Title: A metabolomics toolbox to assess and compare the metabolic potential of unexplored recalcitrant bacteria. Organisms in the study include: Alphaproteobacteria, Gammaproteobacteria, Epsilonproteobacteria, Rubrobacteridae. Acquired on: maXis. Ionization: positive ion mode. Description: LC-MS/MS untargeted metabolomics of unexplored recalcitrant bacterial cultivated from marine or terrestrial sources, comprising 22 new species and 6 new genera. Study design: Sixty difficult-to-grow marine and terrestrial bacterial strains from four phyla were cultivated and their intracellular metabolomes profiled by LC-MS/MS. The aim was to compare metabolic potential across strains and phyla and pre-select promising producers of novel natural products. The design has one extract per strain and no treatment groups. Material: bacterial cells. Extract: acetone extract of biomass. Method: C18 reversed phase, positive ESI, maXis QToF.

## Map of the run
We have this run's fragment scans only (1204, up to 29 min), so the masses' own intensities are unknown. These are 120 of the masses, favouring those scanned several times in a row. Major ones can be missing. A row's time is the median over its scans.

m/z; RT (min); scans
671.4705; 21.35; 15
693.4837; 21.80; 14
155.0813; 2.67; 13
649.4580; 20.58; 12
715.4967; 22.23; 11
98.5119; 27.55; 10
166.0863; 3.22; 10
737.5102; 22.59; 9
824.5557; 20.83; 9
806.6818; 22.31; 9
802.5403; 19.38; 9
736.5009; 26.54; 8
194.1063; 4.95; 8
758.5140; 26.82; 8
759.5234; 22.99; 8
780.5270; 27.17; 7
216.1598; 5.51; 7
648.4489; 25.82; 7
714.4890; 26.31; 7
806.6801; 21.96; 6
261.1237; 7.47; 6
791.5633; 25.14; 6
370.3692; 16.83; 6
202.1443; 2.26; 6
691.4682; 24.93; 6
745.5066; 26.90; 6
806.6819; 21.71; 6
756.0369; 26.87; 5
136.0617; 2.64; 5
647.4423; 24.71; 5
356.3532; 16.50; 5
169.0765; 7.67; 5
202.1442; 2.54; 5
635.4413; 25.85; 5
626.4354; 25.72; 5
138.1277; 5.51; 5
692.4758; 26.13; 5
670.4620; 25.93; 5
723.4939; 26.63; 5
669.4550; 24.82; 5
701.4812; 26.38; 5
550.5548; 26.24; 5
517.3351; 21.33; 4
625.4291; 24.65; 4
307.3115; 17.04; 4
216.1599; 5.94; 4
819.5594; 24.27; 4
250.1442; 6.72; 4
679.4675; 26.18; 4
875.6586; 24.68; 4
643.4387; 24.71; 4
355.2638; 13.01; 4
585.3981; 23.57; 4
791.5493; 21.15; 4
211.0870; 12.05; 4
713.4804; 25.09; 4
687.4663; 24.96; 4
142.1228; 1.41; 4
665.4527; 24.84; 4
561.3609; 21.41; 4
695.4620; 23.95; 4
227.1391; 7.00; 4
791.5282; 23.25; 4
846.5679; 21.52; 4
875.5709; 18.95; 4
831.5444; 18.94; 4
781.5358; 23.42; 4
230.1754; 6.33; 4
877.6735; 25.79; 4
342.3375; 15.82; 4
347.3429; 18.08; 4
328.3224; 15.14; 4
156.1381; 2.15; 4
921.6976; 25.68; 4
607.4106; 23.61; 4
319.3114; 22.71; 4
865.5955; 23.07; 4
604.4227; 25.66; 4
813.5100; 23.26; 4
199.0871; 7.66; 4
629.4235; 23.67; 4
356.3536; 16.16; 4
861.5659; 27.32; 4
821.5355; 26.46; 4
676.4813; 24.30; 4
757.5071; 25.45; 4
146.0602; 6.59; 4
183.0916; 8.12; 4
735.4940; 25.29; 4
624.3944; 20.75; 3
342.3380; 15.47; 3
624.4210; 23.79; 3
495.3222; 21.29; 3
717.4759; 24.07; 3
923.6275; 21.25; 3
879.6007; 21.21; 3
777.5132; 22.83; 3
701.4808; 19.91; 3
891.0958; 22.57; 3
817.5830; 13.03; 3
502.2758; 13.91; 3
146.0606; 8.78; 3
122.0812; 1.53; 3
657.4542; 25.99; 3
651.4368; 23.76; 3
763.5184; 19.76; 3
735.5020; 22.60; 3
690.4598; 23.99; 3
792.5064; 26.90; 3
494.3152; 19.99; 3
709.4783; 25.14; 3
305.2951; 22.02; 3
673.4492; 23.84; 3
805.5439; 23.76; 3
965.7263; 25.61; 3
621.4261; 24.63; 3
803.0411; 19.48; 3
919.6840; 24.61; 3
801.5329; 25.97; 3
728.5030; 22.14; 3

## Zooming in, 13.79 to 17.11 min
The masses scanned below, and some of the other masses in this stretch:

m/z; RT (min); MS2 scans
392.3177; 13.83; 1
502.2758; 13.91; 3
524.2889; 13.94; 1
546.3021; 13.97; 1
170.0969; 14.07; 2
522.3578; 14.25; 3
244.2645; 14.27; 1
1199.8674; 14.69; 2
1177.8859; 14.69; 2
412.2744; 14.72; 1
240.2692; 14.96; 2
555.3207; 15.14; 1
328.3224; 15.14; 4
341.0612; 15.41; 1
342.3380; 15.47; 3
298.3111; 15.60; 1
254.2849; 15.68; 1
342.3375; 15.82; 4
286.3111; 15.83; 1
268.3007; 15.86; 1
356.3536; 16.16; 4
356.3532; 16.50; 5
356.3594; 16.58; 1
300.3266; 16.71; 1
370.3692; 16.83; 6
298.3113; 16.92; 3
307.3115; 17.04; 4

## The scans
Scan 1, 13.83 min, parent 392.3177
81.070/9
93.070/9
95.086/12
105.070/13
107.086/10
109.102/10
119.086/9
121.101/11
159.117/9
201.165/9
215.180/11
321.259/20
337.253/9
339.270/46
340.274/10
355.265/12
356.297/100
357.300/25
C24H42NO3+; most likely C24H41NO3 as [M+H]+. No structure assigned. (p = 0.94). Class: Steroids and steroid derivatives.
Candidates for C24H41NO3 [M+H]+, with the chance of each: CC(CCC(N)=O)C1CCC2C3CCC4CC(O)CCC4(C)C3CC(O)C12C: 0.23 | CC(CCC(N)=O)C1CCC2C3C(O)CC4CC(O)CCC4(C)C3CCC12C: 0.11 | CC(CCC(N)=O)C1CCC2C3CC(O)C4CC(O)CCC4(C)C3CCC12C (in silico): 0.04 | other: 0.62
Assigned peaks: 81.070 C6H9+ | 93.070 C7H9+ | 95.086 C7H11+ | 105.070 C8H9+ | 107.086 C8H11+ | 109.102 C8H13+ | 119.086 C9H11+ | 121.101 C9H13+ | 159.117 C12H15+ | 215.180 C16H23+ | 321.259 C24H33+ | 339.270 C24H35O+ (2 H2O + NH3 lost) | 356.297 C24H38NO+ (2 H2O lost)

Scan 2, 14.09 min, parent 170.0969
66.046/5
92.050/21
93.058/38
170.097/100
Composition C12H12N+; not identified further. (p = 1.00).
Assigned peaks: 92.050 C6H6N+ (C6H6 lost) | 93.058 C6H7N+• | 170.097 C12H12N+ (precursor)

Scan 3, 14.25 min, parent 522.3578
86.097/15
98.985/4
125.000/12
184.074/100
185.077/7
Composition C26H53NO7P+; not identified further. (p = 1.00). Class: Glycerophospholipids.
Assigned peaks: 86.097 C5H12N+ | 125.000 C2H6O4P+ | 184.074 C5H15NO4P+

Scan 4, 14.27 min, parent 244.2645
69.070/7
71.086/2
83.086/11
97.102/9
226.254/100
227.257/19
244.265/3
Tentatively the lipid SPB 15:0;O (C15H33NO, [M+H]+). (p = 0.58).
Assigned peaks: 69.070 C5H9+ | 83.086 C6H11+ | 97.102 C7H13+ | 226.254 C15H32N+ (H2O lost) | 244.265 C15H34NO+ (precursor)

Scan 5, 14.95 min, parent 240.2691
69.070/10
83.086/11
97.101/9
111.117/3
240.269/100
Composition C16H34N+; not identified further. (p = 1.00).
Assigned peaks: 69.070 C5H9+ | 83.086 C6H11+ | 97.101 C7H13+ | 111.117 C8H15+ | 240.269 C16H34N+ (precursor)

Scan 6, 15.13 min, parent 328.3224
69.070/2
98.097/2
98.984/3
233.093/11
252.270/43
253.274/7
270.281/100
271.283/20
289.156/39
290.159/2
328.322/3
Composition C20H42NO2+; not identified further. (p = 0.98).
Assigned peaks: 252.270 C17H34N+ (C3H8O2 lost) | 270.281 C17H36NO+ (C3H6O lost) | 328.322 C20H42NO2+ (precursor)

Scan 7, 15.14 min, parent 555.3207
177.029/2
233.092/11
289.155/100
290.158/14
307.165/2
Composition C24H54NaO8P2+; not identified further. (p = 0.98).
Assigned peaks: 233.092 C8H19NaO4P+

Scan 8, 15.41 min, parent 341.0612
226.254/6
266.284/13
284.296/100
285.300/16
Tentative composition C20H14NaO2S+. Another ion of the same compound would help confirm this. Much of the strong signal is not assigned to this ion.

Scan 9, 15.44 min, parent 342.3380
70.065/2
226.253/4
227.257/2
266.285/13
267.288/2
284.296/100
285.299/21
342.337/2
C21H44NO2+; most likely C21H43NO2 as [M+H]+. No structure assigned. (p = 0.98).
Assigned peaks: 226.253 C15H32N+ | 266.285 C18H36N+ (C3H8O2 lost) | 284.296 C18H38NO+ (C3H6O lost) | 342.337 C21H44NO2+ (precursor)

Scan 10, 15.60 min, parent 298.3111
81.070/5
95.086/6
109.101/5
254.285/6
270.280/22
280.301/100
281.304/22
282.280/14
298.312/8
C19H40NO+; most likely C19H39NO as [M+H]+. No structure assigned. (p = 0.95).
Assigned peaks: 81.070 C6H9+ | 95.086 C7H11+ | 109.101 C8H13+ | 254.285 C17H36N+ (C2H4O lost) | 270.280 C17H36NO+ (C2H4 lost) | 280.301 C19H38N+ (H2O lost) | 282.280 C18H36NO+ (CH4 lost) | 298.312 C19H40NO+ (precursor)

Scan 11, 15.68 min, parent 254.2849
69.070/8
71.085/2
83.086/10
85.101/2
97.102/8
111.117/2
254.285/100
Composition C17H36N+; not identified further. (p = 1.00).
Assigned peaks: 69.070 C5H9+ | 71.085 C5H11+ | 83.086 C6H11+ | 85.101 C6H13+ | 97.102 C7H13+ | 111.117 C8H15+ | 254.285 C17H36N+ (precursor)

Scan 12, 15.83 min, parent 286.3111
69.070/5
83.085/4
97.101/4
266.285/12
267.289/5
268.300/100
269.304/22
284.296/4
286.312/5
Tentatively 1-aminooctadecan-4-ol, CCCCCCCCCCCCCCC(O)CCCN or a related isomer (C18H39NO, [M+H]+). (p = 0.53).
Assigned peaks: 69.070 C5H9+ | 268.300 C18H38N+ (H2O lost) | 286.312 C18H40NO+ (precursor)

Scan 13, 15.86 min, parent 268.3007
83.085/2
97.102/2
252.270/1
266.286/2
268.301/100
Appears at about the same time as scan 12, and together they fit one molecule, C18H39NO, as [M+H]+ there and [M+H-H2O]+ here. So this ion is probably C18H38N+.
Assigned peaks: 83.085 C6H11+ | 97.102 C7H13+ | 252.270 C17H34N+ (CH4 lost) | 268.301 C18H38N+ (precursor)

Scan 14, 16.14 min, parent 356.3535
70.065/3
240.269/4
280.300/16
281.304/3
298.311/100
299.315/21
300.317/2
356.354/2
C22H46NO2+; most likely C22H45NO2 as [M+H]+. No structure assigned. (p = 0.98).
Assigned peaks: 240.269 C16H34N+ | 280.300 C19H38N+ (C3H8O2 lost) | 298.311 C19H40NO+ (C3H6O lost) | 356.354 C22H46NO2+ (precursor)

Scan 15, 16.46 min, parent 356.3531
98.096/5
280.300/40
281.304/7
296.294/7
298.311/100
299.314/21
C22H46NO2+; most likely C22H45NO2 as [M+H]+. No structure assigned. (p = 0.98).
Assigned peaks: 98.096 C6H12N+ | 280.300 C19H38N+ (C3H8O2 lost) | 296.294 C19H38NO+ (C3H8O lost) | 298.311 C19H40NO+ (C3H6O lost)

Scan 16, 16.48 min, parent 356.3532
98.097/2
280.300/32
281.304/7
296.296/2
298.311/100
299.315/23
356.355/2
C22H46NO2+; most likely C22H45NO2 as [M+H]+. No structure assigned. (p = 0.98).
Assigned peaks: 280.300 C19H38N+ (C3H8O2 lost) | 298.311 C19H40NO+ (C3H6O lost) | 356.355 C22H46NO2+ (precursor)

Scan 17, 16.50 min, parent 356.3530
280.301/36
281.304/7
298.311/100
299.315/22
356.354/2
C22H46NO2+; most likely C22H45NO2 as [M+H]+. No structure assigned. (p = 0.98).
Assigned peaks: 280.301 C19H38N+ (C3H8O2 lost) | 298.311 C19H40NO+ (C3H6O lost) | 356.354 C22H46NO2+ (precursor)

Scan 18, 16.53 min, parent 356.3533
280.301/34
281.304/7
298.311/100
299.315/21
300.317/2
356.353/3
C22H46NO2+; most likely C22H45NO2 as [M+H]+. No structure assigned. (p = 0.98).
Assigned peaks: 280.301 C19H38N+ (C3H8O2 lost) | 298.311 C19H40NO+ (C3H6O lost) | 356.353 C22H46NO2+ (precursor)

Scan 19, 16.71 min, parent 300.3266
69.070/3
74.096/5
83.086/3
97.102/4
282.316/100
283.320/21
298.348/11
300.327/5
C19H42NO+; most likely C19H41NO as [M+H]+. No structure assigned. (p = 0.98).
Candidates for C19H41NO [M+H]+, with the chance of each: 1-aminononadecan-2-ol, CCCCCCCCCCCCCCCCCC(O)CN: 0.12 | other: 0.88
Assigned peaks: 74.096 C4H12N+ | 97.102 C7H13+ | 282.316 C19H40N+ (H2O lost) | 300.327 C19H42NO+ (precursor)

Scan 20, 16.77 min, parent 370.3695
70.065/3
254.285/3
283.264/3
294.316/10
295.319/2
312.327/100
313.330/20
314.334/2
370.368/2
C23H48NO2+; most likely C23H47NO2 as [M+H]+. No structure assigned. (p = 0.87).
Assigned peaks: 294.316 C20H40N+ (C3H8O2 lost) | 312.327 C20H42NO+ (C3H6O lost) | 370.368 C23H48NO2+ (precursor)

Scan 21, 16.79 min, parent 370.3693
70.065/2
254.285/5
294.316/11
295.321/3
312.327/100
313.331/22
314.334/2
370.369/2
C23H48NO2+; most likely C23H47NO2 as [M+H]+. No structure assigned. (p = 0.87).
Assigned peaks: 254.285 C17H36N+ | 294.316 C20H40N+ (C3H8O2 lost) | 312.327 C20H42NO+ (C3H6O lost) | 370.369 C23H48NO2+ (precursor)

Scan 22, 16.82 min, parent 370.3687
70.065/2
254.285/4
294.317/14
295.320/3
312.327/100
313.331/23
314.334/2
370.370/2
C23H48NO2+; most likely C23H47NO2 as [M+H]+. No structure assigned. (p = 0.87).
Assigned peaks: 254.285 C17H36N+ | 294.317 C20H40N+ (C3H8O2 lost) | 312.327 C20H42NO+ (C3H6O lost) | 370.370 C23H48NO2+ (precursor)

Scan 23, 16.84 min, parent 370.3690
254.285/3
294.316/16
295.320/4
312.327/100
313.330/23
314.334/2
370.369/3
C23H48NO2+; most likely C23H47NO2 as [M+H]+. No structure assigned. (p = 0.87).
Assigned peaks: 294.316 C20H40N+ (C3H8O2 lost) | 312.327 C20H42NO+ (C3H6O lost) | 370.369 C23H48NO2+ (precursor)

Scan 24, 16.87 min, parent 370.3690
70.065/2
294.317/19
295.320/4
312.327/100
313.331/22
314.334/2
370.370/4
C23H48NO2+; most likely C23H47NO2 as [M+H]+. No structure assigned. (p = 0.87).
Assigned peaks: 294.317 C20H40N+ (C3H8O2 lost) | 312.327 C20H42NO+ (C3H6O lost) | 370.370 C23H48NO2+ (precursor)

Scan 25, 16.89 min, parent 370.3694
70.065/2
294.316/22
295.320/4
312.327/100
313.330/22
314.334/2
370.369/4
C23H48NO2+; most likely C23H47NO2 as [M+H]+. No structure assigned. (p = 0.87).
Assigned peaks: 294.316 C20H40N+ (C3H8O2 lost) | 312.327 C20H42NO+ (C3H6O lost) | 370.369 C23H48NO2+ (precursor)

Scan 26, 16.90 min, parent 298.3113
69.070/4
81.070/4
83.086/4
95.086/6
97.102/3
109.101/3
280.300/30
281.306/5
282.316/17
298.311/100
C19H40NO+; most likely C19H39NO as [M+H]+. No structure assigned. (p = 0.93).
Assigned peaks: 69.070 C5H9+ | 81.070 C6H9+ | 83.086 C6H11+ | 95.086 C7H11+ | 97.102 C7H13+ | 109.101 C8H13+ | 280.300 C19H38N+ (H2O lost) | 298.311 C19H40NO+ (precursor)

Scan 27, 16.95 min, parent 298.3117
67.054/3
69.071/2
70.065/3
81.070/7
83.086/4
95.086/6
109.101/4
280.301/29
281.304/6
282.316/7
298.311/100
C19H40NO+; most likely C19H39NO as [M+H]+. No structure assigned. (p = 0.94).
Assigned peaks: 67.054 C5H7+ | 69.071 C5H9+ | 70.065 C4H8N+ | 81.070 C6H9+ | 83.086 C6H11+ | 95.086 C7H11+ | 109.101 C8H13+ | 280.301 C19H38N+ (H2O lost) | 298.311 C19H40NO+ (precursor)

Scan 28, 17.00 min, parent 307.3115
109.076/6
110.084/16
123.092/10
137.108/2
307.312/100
Tentative composition C20H39N2+. (p = 0.60).
Assigned peaks: 109.076 C6H9N2+ | 123.092 C7H11N2+ | 137.108 C8H13N2+ | 307.312 C20H39N2+ (precursor)

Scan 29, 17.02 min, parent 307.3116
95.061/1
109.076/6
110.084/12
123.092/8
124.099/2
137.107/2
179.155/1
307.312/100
Tentative composition C20H39N2+. (p = 0.60).
Assigned peaks: 95.061 C5H7N2+ | 109.076 C6H9N2+ | 123.092 C7H11N2+ | 137.107 C8H13N2+ | 179.155 C11H19N2+ | 307.312 C20H39N2+ (precursor)

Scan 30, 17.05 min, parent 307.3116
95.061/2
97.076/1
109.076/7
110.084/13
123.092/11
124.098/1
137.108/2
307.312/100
Tentative composition C20H39N2+. (p = 0.60).
Assigned peaks: 95.061 C5H7N2+ | 97.076 C5H9N2+ | 109.076 C6H9N2+ | 123.092 C7H11N2+ | 137.108 C8H13N2+ | 307.312 C20H39N2+ (precursor)

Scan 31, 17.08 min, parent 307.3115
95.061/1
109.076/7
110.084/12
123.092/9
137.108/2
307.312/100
Tentative composition C20H39N2+. (p = 0.60).
Assigned peaks: 95.061 C5H7N2+ | 109.076 C6H9N2+ | 123.092 C7H11N2+ | 137.108 C8H13N2+ | 307.312 C20H39N2+ (precursor)

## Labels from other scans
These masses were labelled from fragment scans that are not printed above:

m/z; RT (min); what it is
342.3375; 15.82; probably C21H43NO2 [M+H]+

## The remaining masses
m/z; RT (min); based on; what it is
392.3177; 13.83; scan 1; probably C24H41NO3 [M+H]+
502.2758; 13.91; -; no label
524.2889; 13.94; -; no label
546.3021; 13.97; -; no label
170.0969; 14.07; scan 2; C12H12N+
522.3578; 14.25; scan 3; C26H53NO7P+
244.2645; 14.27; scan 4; tentatively SPB 15:0;O, C15H33NO [M+H]+
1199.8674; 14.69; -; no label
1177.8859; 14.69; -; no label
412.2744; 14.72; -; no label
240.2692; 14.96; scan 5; C16H34N+
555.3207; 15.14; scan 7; C24H54NaO8P2+
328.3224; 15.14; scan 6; C20H42NO2+
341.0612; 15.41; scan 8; tentatively C20H14NaO2S+ (the spectrum may be mixed)
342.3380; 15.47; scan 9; probably C21H43NO2 [M+H]+
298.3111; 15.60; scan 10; probably C19H39NO [M+H]+
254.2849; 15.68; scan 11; C17H36N+
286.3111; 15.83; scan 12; tentatively 1-aminooctadecan-4-ol or an isomer, C18H39NO [M+H]+
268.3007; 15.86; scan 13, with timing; probably [M+H-H2O]+ of the molecule that gives 286.3111 (tentatively 1-aminooctadecan-4-ol or an isomer)
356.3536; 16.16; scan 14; probably C22H45NO2 [M+H]+
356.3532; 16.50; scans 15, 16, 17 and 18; probably C22H45NO2 [M+H]+
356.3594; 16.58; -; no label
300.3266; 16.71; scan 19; probably C19H41NO [M+H]+
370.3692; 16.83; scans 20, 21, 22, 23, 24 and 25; probably C23H47NO2 [M+H]+
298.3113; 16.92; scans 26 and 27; probably C19H39NO [M+H]+
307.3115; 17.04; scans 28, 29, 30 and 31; tentatively C20H39N2+

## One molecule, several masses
- At 15.83 min, 2 masses probably come from one molecule, tentatively 1-aminooctadecan-4-ol or an isomer (C18H39NO): 286.3111 [M+H]+ and 268.3007 [M+H-H2O]+.